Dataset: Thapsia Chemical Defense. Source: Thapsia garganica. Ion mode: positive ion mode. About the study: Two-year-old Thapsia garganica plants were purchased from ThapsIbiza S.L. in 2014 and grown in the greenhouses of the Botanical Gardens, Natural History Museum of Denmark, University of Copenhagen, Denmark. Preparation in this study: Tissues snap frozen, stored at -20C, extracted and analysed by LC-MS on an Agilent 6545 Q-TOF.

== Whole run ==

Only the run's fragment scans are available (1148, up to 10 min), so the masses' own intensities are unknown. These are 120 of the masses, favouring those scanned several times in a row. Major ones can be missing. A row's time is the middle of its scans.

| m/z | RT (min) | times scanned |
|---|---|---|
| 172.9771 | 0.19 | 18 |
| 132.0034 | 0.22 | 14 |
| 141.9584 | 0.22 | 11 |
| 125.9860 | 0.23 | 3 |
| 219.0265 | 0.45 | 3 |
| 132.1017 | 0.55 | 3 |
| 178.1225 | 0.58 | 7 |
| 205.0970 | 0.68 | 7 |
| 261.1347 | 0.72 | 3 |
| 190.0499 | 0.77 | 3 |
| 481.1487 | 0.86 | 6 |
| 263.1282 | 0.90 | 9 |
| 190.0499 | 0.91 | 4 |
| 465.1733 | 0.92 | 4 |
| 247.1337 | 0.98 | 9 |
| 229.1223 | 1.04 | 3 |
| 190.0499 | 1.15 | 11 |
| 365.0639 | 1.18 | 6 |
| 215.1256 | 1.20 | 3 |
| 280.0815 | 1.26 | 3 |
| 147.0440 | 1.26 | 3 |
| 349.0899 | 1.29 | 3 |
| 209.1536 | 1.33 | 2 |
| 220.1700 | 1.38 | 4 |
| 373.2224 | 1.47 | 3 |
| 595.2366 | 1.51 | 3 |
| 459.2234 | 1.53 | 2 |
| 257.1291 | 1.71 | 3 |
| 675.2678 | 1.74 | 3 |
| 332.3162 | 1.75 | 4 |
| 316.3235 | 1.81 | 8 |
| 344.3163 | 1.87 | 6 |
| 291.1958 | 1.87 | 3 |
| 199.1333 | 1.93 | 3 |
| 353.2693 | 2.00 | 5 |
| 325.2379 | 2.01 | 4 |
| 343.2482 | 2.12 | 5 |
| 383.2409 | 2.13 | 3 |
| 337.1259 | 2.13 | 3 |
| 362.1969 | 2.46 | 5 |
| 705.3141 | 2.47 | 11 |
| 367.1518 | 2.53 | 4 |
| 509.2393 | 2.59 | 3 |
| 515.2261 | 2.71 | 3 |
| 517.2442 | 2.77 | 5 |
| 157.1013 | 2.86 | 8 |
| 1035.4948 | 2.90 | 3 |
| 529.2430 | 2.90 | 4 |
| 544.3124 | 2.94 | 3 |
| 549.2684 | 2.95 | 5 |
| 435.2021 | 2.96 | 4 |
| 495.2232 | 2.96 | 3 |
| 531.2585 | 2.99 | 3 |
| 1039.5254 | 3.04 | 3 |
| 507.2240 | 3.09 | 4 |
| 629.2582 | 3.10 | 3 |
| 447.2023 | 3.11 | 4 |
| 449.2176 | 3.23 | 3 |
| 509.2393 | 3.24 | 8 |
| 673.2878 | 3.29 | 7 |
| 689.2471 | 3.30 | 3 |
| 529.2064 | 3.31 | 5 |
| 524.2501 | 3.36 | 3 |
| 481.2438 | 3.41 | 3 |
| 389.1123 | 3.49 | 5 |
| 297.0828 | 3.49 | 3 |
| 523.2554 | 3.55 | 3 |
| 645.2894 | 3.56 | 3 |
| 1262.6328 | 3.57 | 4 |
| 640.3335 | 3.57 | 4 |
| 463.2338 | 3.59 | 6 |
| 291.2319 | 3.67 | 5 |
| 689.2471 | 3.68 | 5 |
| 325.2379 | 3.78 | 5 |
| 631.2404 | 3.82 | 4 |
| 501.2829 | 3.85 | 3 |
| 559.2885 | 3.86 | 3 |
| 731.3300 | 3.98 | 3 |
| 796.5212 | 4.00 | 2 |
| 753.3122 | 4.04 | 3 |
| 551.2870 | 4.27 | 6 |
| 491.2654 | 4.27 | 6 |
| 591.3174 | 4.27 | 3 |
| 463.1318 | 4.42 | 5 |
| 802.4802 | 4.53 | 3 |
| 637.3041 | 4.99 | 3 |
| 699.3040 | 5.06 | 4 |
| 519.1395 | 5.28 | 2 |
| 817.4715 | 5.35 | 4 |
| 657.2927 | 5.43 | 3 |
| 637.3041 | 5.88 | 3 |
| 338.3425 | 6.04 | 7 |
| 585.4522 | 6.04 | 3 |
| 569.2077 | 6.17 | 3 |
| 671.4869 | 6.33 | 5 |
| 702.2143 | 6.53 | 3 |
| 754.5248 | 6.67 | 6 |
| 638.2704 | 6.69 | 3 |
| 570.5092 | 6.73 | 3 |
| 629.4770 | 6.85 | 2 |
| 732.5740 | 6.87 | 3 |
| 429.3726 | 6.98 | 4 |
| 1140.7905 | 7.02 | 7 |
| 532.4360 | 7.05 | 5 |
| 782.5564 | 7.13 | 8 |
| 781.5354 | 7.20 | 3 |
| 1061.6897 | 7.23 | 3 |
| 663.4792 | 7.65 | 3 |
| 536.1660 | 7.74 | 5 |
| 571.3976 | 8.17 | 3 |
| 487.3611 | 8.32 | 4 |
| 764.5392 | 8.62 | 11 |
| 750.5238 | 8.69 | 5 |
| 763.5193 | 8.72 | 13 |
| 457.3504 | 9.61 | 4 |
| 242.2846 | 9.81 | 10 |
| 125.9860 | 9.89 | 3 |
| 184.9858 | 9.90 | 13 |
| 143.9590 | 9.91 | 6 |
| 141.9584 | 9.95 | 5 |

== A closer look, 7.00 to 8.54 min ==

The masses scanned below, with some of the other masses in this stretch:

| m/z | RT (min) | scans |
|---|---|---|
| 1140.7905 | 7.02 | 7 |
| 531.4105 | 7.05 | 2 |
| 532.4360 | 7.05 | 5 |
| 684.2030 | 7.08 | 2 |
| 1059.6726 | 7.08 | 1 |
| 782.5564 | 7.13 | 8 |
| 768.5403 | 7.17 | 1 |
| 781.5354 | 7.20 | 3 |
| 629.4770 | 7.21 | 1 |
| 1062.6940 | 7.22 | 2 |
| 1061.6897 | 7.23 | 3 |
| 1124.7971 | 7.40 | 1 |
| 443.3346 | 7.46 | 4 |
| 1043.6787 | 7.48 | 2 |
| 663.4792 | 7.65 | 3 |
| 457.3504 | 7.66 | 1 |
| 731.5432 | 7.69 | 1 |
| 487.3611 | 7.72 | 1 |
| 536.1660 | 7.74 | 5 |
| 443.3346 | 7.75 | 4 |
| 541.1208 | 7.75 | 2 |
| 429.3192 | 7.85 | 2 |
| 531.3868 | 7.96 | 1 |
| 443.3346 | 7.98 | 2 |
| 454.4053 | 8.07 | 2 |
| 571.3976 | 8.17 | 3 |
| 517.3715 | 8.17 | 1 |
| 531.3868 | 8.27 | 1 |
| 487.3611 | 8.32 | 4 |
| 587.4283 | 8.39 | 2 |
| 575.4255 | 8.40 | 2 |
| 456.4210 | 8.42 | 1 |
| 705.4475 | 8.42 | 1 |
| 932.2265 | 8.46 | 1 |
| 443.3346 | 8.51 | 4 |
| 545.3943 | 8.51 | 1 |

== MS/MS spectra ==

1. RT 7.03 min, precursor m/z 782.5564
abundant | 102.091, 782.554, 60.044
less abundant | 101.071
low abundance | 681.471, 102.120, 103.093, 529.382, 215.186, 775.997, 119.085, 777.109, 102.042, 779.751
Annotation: Low-mass fragments fit 101.071 C4H9N2O+, 60.044 C2H6NO+.

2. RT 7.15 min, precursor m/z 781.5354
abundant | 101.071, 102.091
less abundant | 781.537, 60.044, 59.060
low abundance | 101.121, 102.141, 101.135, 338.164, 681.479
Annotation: Low-mass fragments fit 101.071 C4H9N2O+, 60.044 C2H6NO+, 59.060 C2H7N2+.

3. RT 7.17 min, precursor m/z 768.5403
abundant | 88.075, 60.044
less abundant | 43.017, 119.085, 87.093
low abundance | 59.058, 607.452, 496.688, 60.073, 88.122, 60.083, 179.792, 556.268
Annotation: Low-mass fragments fit 119.085 C9H11+, 88.075 C4H10NO+, 60.044 C2H6NO+, 43.017 C2H3O+.

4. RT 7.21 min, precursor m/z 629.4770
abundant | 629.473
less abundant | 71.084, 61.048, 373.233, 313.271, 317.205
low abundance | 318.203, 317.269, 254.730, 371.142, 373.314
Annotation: Ion formula probably C37H66NaO6+.

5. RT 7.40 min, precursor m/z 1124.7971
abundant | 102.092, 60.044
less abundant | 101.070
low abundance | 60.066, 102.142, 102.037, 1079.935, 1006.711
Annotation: Low-mass fragments fit 102.092 C5H12NO+, 101.070 C4H9N2O+, 60.044 C2H6NO+.

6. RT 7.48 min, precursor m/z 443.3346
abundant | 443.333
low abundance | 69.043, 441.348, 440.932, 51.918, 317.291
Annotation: Ion formula probably C23H48NaO6+. A better scan would help confirm this.

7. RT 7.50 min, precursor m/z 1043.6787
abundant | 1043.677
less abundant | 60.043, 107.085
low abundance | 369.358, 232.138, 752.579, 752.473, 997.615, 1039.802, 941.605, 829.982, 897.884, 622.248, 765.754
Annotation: Low-mass fragments fit 107.085 C8H11+, 60.043 C2H6NO+.

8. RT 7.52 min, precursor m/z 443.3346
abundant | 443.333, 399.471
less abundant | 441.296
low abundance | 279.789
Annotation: Ion formula probably C23H48NaO6+. A better scan would help confirm this.

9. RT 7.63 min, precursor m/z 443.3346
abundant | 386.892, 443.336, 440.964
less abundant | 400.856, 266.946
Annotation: Ion formula probably C23H48NaO6+. A better scan would help confirm this. Much of the strong signal is not assigned to this ion.

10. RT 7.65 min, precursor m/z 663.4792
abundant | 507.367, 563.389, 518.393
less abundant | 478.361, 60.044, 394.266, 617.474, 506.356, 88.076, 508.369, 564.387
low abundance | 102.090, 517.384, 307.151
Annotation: Mass differences fit CH2O2 to 617.474. Ion formula probably C37H68NaO8+.
Possible structures for C37H68O8 [M+Na]+ (probability): 6,16,22,32-tetrahydroxyheptatriacontane-8,14,24,30-tetrone, CCCCCC(O)CC(=O)CCCCCC(=O)CC(O)CCCCCC(O)CC(=O)CCCCCC(=O)CC(O)CCCCC (0.12); something else (0.88)

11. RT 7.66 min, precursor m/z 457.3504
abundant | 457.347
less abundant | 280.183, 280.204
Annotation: Ion formula probably C24H50NaO6+. A better scan would help confirm this.

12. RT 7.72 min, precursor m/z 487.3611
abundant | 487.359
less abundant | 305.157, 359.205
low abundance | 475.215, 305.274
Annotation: Likely formula C25H52O7 ([M+Na]+, ion C25H52NaO7+). A better scan would help confirm this.
Possible structures for C25H52O7 [M+Na]+ (probability): CCCCCCCCCCCCCOCCOCCOCCOCCOCCOCCO (0.39); CC(C)CCCCCCCCCCOCCOCCOCCOCCOCCOCCO (0.03); something else (0.58)

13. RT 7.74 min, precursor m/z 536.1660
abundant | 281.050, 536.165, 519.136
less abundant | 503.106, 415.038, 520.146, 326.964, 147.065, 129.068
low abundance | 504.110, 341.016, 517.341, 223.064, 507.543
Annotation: Reads as siloxane background ion.

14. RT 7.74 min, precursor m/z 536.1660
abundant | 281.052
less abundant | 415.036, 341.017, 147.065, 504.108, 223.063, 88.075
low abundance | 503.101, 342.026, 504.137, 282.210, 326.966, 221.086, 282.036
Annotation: Reads as siloxane background ion.

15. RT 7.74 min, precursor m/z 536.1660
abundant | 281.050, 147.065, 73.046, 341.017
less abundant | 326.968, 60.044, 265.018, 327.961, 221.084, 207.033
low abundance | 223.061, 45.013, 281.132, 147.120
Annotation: Reads as siloxane background ion.

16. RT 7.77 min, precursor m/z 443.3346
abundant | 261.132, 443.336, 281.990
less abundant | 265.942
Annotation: Ion formula probably C23H48NaO6+. A better scan would help confirm this.
Possible structures for C23H48O6 [M+Na]+ (probability): 2-[2-[2-[2-(2-tridecoxyethoxy)ethoxy]ethoxy]ethoxy]ethanol, CCCCCCCCCCCCCOCCOCCOCCOCCOCCO (0.20); CC(C)CCCCCCCCCCOCCOCCOCCOCCOCCO (0.04); something else (0.76)

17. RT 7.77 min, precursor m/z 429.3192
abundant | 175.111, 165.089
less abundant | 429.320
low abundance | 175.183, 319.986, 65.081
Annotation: Ion formula probably C22H46NaO6+. A better scan would help confirm this.

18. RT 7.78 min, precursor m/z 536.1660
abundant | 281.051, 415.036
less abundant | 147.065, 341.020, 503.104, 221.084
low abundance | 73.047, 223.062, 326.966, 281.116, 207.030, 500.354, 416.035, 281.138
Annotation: Reads as siloxane background ion.

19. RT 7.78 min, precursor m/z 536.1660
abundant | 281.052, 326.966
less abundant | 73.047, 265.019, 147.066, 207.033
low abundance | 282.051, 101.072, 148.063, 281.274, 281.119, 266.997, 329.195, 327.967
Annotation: Reads as siloxane background ion.

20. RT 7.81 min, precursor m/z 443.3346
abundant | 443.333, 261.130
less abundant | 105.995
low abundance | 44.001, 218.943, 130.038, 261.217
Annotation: Ion formula probably C23H48NaO6+. A better scan would help confirm this.
Possible structures for C23H48O6 [M+Na]+ (probability): 2-[2-[2-[2-(2-tridecoxyethoxy)ethoxy]ethoxy]ethoxy]ethanol, CCCCCCCCCCCCCOCCOCCOCCOCCOCCO (0.20); CC(C)CCCCCCCCCCOCCOCCOCCOCCOCCO (0.04); something else (0.76)

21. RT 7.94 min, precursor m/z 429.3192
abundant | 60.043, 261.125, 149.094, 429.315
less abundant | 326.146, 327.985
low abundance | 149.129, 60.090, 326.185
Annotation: Ion formula probably C22H46NaO6+. A better scan would help confirm this. Much of the strong signal is not assigned to this ion.

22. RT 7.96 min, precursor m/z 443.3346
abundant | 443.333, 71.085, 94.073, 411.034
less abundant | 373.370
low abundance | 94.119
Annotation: Ion formula probably C23H48NaO6+. A better scan would help confirm this.

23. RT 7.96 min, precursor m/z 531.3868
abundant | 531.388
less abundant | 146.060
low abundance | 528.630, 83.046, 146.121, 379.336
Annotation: Ion formula probably C27H56NaO8+. This ion alone may not settle the call.

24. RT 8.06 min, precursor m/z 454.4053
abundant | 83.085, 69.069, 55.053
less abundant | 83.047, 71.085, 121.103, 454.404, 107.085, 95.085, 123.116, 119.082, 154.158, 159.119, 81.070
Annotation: Ion formula probably C31H52NO+. A better scan would help confirm this.

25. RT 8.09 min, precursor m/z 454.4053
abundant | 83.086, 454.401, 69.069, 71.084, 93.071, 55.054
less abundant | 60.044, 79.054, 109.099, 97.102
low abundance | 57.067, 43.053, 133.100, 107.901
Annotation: Ion formula probably C31H52NO+.

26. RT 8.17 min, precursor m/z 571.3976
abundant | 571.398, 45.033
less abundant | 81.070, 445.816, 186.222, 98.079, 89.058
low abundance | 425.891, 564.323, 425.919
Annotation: Low-mass fragments fit 81.070 C6H9+, 45.033 C2H5O+.

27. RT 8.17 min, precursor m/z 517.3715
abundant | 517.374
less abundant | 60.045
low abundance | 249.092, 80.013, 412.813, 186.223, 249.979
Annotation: Low-mass fragments fit 80.013 C4H2NO+, 60.045 C2H6NO+.

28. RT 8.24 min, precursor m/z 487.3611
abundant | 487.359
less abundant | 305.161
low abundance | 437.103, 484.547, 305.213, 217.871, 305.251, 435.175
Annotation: Ion formula probably C25H52NaO7+. A better scan would help confirm this.

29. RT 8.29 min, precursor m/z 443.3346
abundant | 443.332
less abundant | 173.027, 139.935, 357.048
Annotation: Ion formula probably C23H48NaO6+. A better scan would help confirm this.

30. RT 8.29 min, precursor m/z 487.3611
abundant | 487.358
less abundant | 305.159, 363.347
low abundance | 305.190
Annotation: Ion formula probably C25H52NaO7+. A better scan would help confirm this.

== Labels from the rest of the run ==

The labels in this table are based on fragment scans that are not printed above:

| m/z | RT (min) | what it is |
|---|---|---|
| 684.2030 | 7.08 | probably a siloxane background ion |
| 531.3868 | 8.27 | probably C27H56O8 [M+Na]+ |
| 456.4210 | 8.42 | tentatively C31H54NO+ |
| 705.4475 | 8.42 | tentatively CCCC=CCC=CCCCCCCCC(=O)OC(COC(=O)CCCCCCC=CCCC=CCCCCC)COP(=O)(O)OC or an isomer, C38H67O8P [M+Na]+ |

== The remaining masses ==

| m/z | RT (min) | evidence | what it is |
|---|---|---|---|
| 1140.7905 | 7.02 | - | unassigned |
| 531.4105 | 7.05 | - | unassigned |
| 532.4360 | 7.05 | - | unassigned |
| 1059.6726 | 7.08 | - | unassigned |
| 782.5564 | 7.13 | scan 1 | unassigned |
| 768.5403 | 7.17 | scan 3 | unassigned |
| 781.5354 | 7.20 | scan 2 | unassigned |
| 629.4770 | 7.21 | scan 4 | tentatively C37H66NaO6+ |
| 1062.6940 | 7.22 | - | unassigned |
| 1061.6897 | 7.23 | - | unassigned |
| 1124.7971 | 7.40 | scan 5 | unassigned |
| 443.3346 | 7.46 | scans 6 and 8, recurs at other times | tentatively C23H48NaO6+ (perhaps background, or a peak's tail) |
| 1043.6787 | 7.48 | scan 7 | unassigned |
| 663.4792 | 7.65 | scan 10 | tentatively C37H68NaO8+ |
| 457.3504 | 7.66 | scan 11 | tentatively C24H50NaO6+ |
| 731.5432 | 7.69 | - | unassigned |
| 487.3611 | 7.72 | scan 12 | probably C25H52O7 [M+Na]+ |
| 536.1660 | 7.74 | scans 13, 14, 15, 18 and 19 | probably a siloxane background ion |
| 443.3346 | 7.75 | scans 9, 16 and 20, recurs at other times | tentatively C23H48NaO6+ (the spectrum may be mixed) (perhaps background, or a peak's tail) |
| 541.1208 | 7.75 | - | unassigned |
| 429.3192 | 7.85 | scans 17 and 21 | tentatively C22H46NaO6+ |
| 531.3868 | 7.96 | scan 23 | tentatively C27H56NaO8+ |
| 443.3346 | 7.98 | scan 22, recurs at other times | tentatively C23H48NaO6+ (perhaps background, or a peak's tail) |
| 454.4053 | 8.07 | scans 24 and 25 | tentatively C31H52NO+ |
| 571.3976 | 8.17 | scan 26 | unassigned |
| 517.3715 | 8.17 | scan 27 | unassigned |
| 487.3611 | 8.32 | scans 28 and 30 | tentatively C25H52NaO7+ |
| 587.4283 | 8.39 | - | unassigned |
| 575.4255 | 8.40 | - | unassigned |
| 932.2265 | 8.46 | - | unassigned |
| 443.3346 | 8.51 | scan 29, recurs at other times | tentatively C23H48NaO6+ (perhaps background, or a peak's tail) |
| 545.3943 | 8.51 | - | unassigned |